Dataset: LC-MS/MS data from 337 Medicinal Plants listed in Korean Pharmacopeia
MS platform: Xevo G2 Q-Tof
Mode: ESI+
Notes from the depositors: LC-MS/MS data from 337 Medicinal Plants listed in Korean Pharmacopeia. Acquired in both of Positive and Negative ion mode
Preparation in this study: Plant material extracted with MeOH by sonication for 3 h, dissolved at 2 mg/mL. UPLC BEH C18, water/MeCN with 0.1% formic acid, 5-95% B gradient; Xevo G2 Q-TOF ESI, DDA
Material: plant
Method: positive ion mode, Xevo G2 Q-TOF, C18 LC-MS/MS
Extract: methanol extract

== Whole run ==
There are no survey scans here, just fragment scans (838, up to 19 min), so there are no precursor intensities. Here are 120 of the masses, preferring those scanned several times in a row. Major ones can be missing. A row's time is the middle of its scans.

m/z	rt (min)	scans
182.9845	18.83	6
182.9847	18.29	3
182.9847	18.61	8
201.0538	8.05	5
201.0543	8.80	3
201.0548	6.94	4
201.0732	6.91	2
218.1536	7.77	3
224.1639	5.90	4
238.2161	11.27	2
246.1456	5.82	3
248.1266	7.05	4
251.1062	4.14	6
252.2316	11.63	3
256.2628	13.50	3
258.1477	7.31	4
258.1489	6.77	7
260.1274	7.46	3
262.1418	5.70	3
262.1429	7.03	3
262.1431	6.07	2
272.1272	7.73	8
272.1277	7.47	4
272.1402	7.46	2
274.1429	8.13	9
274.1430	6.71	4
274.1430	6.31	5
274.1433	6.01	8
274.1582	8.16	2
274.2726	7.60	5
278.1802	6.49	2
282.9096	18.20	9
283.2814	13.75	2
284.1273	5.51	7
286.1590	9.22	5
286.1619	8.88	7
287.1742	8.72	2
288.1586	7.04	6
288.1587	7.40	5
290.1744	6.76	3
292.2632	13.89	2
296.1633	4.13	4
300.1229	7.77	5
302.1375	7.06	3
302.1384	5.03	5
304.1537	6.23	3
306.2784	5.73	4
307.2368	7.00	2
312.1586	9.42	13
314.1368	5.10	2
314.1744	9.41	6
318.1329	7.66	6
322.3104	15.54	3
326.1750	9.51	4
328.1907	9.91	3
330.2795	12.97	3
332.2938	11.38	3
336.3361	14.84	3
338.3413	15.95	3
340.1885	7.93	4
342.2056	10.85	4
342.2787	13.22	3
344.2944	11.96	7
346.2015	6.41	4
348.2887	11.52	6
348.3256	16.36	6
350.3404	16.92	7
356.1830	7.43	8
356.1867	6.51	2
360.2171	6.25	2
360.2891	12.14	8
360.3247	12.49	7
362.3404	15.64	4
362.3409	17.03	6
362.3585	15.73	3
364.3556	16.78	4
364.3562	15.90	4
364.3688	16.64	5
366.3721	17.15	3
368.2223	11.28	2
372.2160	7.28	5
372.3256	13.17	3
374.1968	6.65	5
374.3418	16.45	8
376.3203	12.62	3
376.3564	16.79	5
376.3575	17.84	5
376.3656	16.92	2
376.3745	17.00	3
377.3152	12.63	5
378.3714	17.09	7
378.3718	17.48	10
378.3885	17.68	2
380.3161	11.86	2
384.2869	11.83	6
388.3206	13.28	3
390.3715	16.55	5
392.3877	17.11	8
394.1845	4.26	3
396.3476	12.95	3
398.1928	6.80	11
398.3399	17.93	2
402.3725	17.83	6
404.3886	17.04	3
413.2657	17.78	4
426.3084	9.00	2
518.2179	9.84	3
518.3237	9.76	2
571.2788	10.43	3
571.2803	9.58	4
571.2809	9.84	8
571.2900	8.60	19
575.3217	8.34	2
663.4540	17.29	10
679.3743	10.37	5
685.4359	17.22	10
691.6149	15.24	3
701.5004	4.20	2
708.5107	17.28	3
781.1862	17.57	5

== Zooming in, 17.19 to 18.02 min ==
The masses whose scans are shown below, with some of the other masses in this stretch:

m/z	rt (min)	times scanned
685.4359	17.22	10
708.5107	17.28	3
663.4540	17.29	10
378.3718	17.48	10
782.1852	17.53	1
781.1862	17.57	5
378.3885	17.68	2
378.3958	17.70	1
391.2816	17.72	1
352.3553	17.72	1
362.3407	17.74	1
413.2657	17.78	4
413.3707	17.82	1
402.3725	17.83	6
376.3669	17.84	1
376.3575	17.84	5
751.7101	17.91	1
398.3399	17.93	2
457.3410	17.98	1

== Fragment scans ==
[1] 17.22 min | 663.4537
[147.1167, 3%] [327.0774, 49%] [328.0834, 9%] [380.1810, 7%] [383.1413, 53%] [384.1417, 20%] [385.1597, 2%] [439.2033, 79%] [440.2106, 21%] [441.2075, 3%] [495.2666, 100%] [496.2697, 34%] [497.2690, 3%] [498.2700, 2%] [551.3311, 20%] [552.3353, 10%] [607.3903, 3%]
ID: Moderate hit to Tris(2,4-di-tert-butylphenyl)phosphate, CC(C)(C)c1ccc(OP(=O)(Oc2ccc(C(C)(C)C)cc2C(C)(C)C)Oc2ccc(C(C)(C)C)cc2C(C)(C)C)c(C(C)(C)C)c1; C42H63O4P as [M+H]+. The formula is firmer than the structure.
Annotated peaks: 383.1413 C22H24O4P+ | 439.2033 C26H32O4P+ | 495.2666 C30H40O4P+ | 607.3903 C38H56O4P+ (C4H8 lost)

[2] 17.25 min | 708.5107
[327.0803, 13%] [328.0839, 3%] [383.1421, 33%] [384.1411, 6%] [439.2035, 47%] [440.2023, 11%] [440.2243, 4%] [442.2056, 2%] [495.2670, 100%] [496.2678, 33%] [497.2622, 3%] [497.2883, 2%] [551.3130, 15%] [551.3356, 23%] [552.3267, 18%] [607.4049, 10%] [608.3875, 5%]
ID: Formula candidates: C37H75NO9P+ 0.19. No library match.

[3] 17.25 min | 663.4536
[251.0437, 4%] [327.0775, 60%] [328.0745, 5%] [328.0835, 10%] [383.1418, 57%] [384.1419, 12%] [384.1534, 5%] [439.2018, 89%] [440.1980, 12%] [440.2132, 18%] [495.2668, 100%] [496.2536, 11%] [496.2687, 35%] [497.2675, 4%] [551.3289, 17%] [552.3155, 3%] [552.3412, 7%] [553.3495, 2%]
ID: No confident formula. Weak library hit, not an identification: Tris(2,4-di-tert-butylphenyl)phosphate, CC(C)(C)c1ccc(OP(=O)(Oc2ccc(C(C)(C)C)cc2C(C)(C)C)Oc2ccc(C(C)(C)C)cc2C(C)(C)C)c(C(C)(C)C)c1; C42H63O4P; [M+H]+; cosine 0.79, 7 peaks.

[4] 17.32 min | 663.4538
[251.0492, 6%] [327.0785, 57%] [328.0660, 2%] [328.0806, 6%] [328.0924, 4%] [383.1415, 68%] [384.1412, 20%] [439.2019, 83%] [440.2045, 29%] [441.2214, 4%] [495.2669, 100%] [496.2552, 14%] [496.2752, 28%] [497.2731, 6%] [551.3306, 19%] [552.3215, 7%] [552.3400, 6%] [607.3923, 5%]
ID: No confident formula. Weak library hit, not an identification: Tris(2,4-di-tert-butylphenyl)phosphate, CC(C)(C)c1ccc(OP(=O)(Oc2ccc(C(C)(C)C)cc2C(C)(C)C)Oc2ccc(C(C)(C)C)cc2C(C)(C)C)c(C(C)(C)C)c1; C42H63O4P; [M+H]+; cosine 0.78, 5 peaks.

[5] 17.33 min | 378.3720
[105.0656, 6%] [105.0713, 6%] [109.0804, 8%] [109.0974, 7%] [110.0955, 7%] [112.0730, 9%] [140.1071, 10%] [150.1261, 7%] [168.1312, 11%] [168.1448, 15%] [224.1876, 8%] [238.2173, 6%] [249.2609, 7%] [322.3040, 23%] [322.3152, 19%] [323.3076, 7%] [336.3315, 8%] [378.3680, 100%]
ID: Small ions: 140.1071 C8H14NO+. No confident formula. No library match.

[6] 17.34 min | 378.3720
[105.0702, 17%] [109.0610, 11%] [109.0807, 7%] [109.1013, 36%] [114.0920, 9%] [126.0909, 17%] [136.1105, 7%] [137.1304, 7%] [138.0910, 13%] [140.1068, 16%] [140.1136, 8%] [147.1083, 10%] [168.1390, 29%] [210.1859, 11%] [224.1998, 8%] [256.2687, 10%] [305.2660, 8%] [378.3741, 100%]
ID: Small ions: 114.0920 C6H12NO+, 109.1013 C8H13+, 105.0702 C8H9+. No confident formula. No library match.

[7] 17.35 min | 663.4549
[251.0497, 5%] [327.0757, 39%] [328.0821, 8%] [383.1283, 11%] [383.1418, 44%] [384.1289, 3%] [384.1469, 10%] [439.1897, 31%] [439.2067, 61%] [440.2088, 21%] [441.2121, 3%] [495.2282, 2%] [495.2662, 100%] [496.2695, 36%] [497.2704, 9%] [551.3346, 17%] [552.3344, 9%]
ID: Formula candidates: C49H59O+ 0.11. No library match.

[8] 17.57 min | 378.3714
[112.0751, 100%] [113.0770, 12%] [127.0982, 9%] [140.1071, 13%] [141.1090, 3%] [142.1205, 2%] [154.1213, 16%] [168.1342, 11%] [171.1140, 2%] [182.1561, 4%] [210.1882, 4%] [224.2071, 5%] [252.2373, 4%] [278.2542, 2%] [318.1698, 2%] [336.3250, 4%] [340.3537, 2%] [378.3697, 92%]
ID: A weak lead: FA 20:1 amide of piperidine, C25H47NO, [M+H]+. Confidence 0.80.
Annotated peaks: 112.0751 C6H10NO+ | 140.1071 C8H14NO+ | 154.1213 C9H16NO+ | 378.3697 C25H48NO+ precursor

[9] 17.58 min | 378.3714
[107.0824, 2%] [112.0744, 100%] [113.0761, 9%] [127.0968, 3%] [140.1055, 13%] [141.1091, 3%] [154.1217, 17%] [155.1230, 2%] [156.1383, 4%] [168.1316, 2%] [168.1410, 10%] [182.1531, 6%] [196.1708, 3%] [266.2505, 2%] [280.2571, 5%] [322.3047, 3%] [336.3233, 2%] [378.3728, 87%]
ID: A weak lead: FA 20:1 amide of piperidine, C25H47NO, [M+H]+. Confidence 0.81.
Annotated peaks: 112.0744 C6H10NO+ | 140.1055 C8H14NO+ | 154.1217 C9H16NO+ | 182.1531 C11H20NO+ | 378.3728 C25H48NO+ precursor

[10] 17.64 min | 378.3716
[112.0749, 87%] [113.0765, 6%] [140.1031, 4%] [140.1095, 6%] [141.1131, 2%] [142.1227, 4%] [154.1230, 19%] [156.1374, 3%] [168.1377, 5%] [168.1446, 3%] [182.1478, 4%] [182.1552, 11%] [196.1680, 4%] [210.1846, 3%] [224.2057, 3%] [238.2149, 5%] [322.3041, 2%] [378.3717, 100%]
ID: A weak lead: FA 20:1 amide of piperidine, C25H47NO, [M+H]+. Confidence 0.80.
Annotated peaks: 112.0749 C6H10NO+ | 142.1227 C8H16NO+ | 154.1230 C9H16NO+ | 168.1377 C10H18NO+ | 196.1680 C12H22NO+ | 238.2149 C15H28NO+ | 378.3717 C25H48NO+ precursor

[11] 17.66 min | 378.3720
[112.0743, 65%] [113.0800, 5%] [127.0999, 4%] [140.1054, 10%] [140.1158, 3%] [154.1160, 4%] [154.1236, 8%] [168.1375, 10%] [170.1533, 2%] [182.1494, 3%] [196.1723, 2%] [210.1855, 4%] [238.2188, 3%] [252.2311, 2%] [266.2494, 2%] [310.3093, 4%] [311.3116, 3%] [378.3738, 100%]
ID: Formula candidates: C25H48NO+ 0.79. The first would be C25H47NO as [M+H]+. If C25H48NO+: assigned ions: 310.3093 C20H40NO+, 210.1855 C13H24NO+, 168.1375 C10H18NO+, 140.1054 C8H14NO+, 112.0743 C6H10NO+. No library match.

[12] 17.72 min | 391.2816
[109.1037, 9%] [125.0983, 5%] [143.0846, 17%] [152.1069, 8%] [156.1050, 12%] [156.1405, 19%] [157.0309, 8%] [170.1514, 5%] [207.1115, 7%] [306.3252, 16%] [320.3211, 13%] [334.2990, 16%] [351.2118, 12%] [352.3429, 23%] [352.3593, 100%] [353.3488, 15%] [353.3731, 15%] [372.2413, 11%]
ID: Small ions: 152.1069 C9H14NO+, 143.0846 C11H11+. No confident formula. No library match.

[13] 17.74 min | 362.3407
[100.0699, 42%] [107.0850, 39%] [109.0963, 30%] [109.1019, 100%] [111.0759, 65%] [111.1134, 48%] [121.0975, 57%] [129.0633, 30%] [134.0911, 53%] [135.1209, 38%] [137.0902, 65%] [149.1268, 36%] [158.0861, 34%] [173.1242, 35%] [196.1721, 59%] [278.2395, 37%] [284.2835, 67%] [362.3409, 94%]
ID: Composition C24H44NO+; not identified further. Much of the strong signal is not assigned to this ion.

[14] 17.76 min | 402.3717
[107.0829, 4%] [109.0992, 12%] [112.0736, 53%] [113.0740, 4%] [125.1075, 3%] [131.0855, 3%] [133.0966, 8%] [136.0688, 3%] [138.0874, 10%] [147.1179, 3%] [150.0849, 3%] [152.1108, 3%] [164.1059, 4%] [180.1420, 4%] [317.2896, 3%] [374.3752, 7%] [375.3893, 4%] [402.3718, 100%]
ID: Mass differences fit CO to 374.3752. Small ions: 131.0855 C10H11+, 125.1075 C7H13N2+. No confident formula. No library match.

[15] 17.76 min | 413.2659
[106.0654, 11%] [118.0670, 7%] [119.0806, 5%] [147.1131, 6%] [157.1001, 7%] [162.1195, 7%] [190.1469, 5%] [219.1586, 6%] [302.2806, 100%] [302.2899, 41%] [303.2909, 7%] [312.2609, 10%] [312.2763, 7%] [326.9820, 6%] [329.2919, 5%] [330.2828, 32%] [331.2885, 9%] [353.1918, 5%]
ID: Small ions: 157.1001 C12H13+, 106.0654 C7H8N+. No confident formula. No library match.

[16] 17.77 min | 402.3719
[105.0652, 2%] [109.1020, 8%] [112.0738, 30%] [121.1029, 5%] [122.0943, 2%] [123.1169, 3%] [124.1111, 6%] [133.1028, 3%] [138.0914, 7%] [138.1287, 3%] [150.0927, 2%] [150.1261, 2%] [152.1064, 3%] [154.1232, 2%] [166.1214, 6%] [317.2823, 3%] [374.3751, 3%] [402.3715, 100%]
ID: A weak lead: FA 22:3 amide of piperidine, C27H47NO, [M+H]+. Confidence 0.73.
Annotated peaks: 112.0738 C6H10NO+ | 122.0943 C8H12N+ | 123.1169 C9H15+ | 124.1111 C8H14N+ | 138.0914 C8H12NO+ | 150.1261 C10H16N+ | 152.1064 C9H14NO+ | 166.1214 C10H16NO+ | 317.2823 C22H37O+ (C5H11N lost) | 374.3751 C26H48N+ (CO lost) | 402.3715 C27H48NO+ precursor

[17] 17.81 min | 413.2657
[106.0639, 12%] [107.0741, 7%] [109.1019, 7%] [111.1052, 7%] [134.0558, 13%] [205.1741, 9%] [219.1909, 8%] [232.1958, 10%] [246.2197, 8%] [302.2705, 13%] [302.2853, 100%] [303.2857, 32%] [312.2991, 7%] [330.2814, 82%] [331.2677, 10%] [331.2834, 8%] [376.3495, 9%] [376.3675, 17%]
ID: Small ions: 109.1019 C8H13+. No confident formula. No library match.

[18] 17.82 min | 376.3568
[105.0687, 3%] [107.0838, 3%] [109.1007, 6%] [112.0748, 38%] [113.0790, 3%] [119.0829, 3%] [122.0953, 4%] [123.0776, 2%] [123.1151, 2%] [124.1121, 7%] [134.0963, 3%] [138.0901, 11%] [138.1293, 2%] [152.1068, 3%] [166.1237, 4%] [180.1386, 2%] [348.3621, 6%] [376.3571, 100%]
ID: Composition C25H46NO+; not identified further. Confidence 1.00.
Annotated peaks: 105.0687 C8H9+ | 107.0838 C8H11+ | 109.1007 C8H13+ | 112.0748 C6H10NO+ | 122.0953 C8H12N+ | 123.1151 C9H15+ | 124.1121 C8H14N+ | 134.0963 C9H12N+ | 138.0901 C8H12NO+ | 152.1068 C9H14NO+ | 180.1386 C11H18NO+ | 348.3621 C24H46N+ (CO lost) | 376.3571 C25H46NO+ precursor

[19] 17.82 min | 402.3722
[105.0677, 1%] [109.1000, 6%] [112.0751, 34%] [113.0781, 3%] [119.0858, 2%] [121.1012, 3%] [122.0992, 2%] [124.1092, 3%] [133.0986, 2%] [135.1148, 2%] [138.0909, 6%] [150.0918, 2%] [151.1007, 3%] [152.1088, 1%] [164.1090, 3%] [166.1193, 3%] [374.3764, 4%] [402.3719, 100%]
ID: A weak lead: FA 22:3 amide of piperidine, C27H47NO, [M+H]+. Confidence 0.74.
Annotated peaks: 109.1000 C8H13+ | 112.0751 C6H10NO+ | 119.0858 C9H11+ | 121.1012 C9H13+ | 135.1148 C10H15+ | 138.0909 C8H12NO+ | 150.0918 C9H12NO+ | 374.3764 C26H48N+ (CO lost) | 402.3719 C27H48NO+ precursor

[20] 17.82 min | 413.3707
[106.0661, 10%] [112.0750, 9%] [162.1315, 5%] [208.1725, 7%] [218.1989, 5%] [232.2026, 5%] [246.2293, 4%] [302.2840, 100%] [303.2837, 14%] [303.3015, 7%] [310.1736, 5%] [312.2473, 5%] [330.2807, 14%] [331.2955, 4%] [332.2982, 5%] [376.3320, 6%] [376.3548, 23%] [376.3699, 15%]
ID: Formula candidates: C24H49N2O3+ 0.16. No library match.

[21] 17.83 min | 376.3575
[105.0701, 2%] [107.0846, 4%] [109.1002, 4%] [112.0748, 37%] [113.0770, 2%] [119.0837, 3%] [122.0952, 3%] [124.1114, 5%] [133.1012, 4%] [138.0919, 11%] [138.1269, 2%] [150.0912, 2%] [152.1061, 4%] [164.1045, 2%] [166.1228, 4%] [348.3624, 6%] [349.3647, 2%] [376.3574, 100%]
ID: Likely formula C25H45NO ([M+H]+, ion C25H46NO+). Confidence 0.94.
Annotated peaks: 105.0701 C8H9+ | 107.0846 C8H11+ | 109.1002 C8H13+ | 112.0748 C6H10NO+ | 119.0837 C9H11+ | 122.0952 C8H12N+ | 124.1114 C8H14N+ | 133.1012 C10H13+ | 138.0919 C8H12NO+ | 138.1269 C9H16N+ | 150.0912 C9H12NO+ | 152.1061 C9H14NO+ | 166.1228 C10H16NO+ | 348.3624 C24H46N+ (CO lost) | 376.3574 C25H46NO+ precursor

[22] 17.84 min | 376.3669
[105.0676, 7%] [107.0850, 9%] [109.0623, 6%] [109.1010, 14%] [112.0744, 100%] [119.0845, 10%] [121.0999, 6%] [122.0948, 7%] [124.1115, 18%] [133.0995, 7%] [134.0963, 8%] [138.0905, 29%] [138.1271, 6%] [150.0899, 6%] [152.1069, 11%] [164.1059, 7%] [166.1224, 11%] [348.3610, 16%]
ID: Small ions: 152.1069 C9H14NO+, 138.1271 C9H16N+, 134.0963 C9H12N+, 124.1115 C8H14N+, 119.0845 C9H11+, 109.1010 C8H13+, 107.0850 C8H11+. No confident formula. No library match.

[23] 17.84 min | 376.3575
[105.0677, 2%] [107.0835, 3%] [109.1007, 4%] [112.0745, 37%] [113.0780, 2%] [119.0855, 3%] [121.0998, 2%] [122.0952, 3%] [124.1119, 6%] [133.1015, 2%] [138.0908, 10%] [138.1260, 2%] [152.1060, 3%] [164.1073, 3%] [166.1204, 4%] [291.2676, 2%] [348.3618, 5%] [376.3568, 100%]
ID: Likely formula C25H45NO ([M+H]+, ion C25H46NO+). Confidence 0.95.
Annotated peaks: 107.0835 C8H11+ | 109.1007 C8H13+ | 112.0745 C6H10NO+ | 119.0855 C9H11+ | 121.0998 C9H13+ | 122.0952 C8H12N+ | 124.1119 C8H14N+ | 133.1015 C10H13+ | 138.0908 C8H12NO+ | 138.1260 C9H16N+ | 152.1060 C9H14NO+ | 164.1073 C10H14NO+ | 166.1204 C10H16NO+ | 291.2676 C20H35O+ (C5H11N lost) | 348.3618 C24H46N+ (CO lost) | 376.3568 C25H46NO+ precursor

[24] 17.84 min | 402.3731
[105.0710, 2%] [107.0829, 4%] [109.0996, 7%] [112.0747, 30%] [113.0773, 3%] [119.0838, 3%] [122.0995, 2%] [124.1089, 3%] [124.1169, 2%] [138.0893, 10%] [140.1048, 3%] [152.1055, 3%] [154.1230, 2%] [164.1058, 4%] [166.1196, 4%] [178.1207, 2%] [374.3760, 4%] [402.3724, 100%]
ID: A weak lead: FA 22:3 amide of piperidine, C27H47NO, [M+H]+. Confidence 0.74.
Annotated peaks: 109.0996 C8H13+ | 112.0747 C6H10NO+ | 119.0838 C9H11+ | 138.0893 C8H12NO+ | 140.1048 C8H14NO+ | 152.1055 C9H14NO+ | 154.1230 C9H16NO+ | 164.1058 C10H14NO+ | 178.1207 C11H16NO+ | 374.3760 C26H48N+ (CO lost) | 402.3724 C27H48NO+ precursor

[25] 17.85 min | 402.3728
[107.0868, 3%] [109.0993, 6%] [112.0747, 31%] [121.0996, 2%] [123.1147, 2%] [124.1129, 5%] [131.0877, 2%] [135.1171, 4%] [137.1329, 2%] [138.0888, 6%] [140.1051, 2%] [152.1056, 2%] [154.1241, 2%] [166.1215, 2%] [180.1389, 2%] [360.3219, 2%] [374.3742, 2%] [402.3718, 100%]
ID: A weak lead: FA 22:3 amide of piperidine, C27H47NO, [M+H]+. Confidence 0.73.
Annotated peaks: 109.0993 C8H13+ | 112.0747 C6H10NO+ | 121.0996 C9H13+ | 123.1147 C9H15+ | 135.1171 C10H15+ | 137.1329 C10H17+ | 140.1051 C8H14NO+ | 152.1056 C9H14NO+ | 166.1215 C10H16NO+ | 360.3219 C24H42NO+ (C3H6 lost) | 374.3742 C26H48N+ (CO lost) | 402.3718 C27H48NO+ precursor

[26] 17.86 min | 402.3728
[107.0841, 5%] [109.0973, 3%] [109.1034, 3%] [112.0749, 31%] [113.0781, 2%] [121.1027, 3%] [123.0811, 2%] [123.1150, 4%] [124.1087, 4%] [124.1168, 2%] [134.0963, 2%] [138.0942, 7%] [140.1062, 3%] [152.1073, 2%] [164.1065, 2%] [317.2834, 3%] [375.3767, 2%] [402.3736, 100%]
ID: A weak lead: FA 22:3 amide of piperidine, C27H47NO, [M+H]+. Confidence 0.74.
Annotated peaks: 107.0841 C8H11+ | 112.0749 C6H10NO+ | 123.1150 C9H15+ | 134.0963 C9H12N+ | 140.1062 C8H14NO+ | 152.1073 C9H14NO+ | 164.1065 C10H14NO+ | 317.2834 C22H37O+ (C5H11N lost) | 402.3736 C27H48NO+ precursor

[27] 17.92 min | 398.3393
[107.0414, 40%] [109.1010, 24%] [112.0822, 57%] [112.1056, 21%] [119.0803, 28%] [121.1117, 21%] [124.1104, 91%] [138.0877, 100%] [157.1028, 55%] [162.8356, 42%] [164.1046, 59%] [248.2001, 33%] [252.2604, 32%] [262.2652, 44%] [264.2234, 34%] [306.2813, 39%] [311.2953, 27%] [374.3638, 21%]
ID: Composition C25H45NNaO+; not identified further. This ion alone may not settle the call.

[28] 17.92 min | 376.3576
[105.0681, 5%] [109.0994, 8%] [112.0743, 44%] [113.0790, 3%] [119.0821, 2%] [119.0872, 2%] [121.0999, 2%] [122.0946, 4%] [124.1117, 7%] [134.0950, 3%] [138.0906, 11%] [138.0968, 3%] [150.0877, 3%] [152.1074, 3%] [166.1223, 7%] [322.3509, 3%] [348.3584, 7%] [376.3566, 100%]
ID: Likely formula C25H45NO ([M+H]+, ion C25H46NO+). Confidence 0.94.
Annotated peaks: 105.0681 C8H9+ | 109.0994 C8H13+ | 112.0743 C6H10NO+ | 121.0999 C9H13+ | 122.0946 C8H12N+ | 124.1117 C8H14N+ | 134.0950 C9H12N+ | 138.0906 C8H12NO+ | 152.1074 C9H14NO+ | 166.1223 C10H16NO+ | 348.3584 C24H46N+ (CO lost) | 376.3566 C25H46NO+ precursor

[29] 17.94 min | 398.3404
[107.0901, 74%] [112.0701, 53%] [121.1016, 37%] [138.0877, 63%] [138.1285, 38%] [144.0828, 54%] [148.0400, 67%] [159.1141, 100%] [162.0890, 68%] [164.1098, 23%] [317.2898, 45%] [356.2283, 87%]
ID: Composition C25H45NNaO+; not identified further. This ion alone may not settle the call. Much of the strong signal is not assigned to this ion.

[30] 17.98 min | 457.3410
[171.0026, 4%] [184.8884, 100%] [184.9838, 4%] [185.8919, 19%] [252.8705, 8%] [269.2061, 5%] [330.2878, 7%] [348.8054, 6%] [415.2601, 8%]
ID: Tentative composition C24H51NaO4P+. Much of the strong signal is not assigned to this ion.

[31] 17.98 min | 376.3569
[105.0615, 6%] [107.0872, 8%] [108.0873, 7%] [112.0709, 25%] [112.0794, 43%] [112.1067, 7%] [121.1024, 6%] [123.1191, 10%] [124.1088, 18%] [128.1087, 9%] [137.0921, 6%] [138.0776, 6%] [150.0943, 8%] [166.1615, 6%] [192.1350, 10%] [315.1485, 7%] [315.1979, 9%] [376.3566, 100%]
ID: Composition C25H46NO+; not identified further. This scan alone may not settle the call.

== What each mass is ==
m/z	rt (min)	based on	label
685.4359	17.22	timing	probably [M+Na]+ of the molecule that gives 663.4540 (tentatively Tris(2,4-di-tert-butylphenyl)phosphate or an isomer), usually a lab contaminant
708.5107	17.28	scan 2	no label
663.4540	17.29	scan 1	tentatively Tris(2,4-di-tert-butylphenyl)phosphate or an isomer, C42H63O4P [M+H]+, usually a lab contaminant
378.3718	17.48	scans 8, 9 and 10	tentatively FA 20:1 amide of piperidine, C25H47NO [M+H]+, usually a lab contaminant
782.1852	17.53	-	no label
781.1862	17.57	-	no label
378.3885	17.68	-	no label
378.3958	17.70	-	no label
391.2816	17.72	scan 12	no label
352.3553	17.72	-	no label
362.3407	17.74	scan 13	probably C24H44NO+ (the spectrum may be mixed)
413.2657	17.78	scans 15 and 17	no label
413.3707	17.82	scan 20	no label
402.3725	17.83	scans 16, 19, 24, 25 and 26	tentatively FA 22:3 amide of piperidine, C27H47NO [M+H]+
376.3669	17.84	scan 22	no label
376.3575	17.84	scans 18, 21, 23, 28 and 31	probably C25H45NO [M+H]+
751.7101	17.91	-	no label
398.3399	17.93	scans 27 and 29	probably C25H45NNaO+
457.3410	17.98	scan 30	tentatively C24H51NaO4P+ (the spectrum may be mixed)

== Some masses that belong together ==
- At 17.29 min, 2 masses probably come from one molecule, tentatively Tris(2,4-di-tert-butylphenyl)phosphate or an isomer (C42H63O4P), usually a lab contaminant: 663.4540 [M+H]+ and 685.4359 [M+Na]+.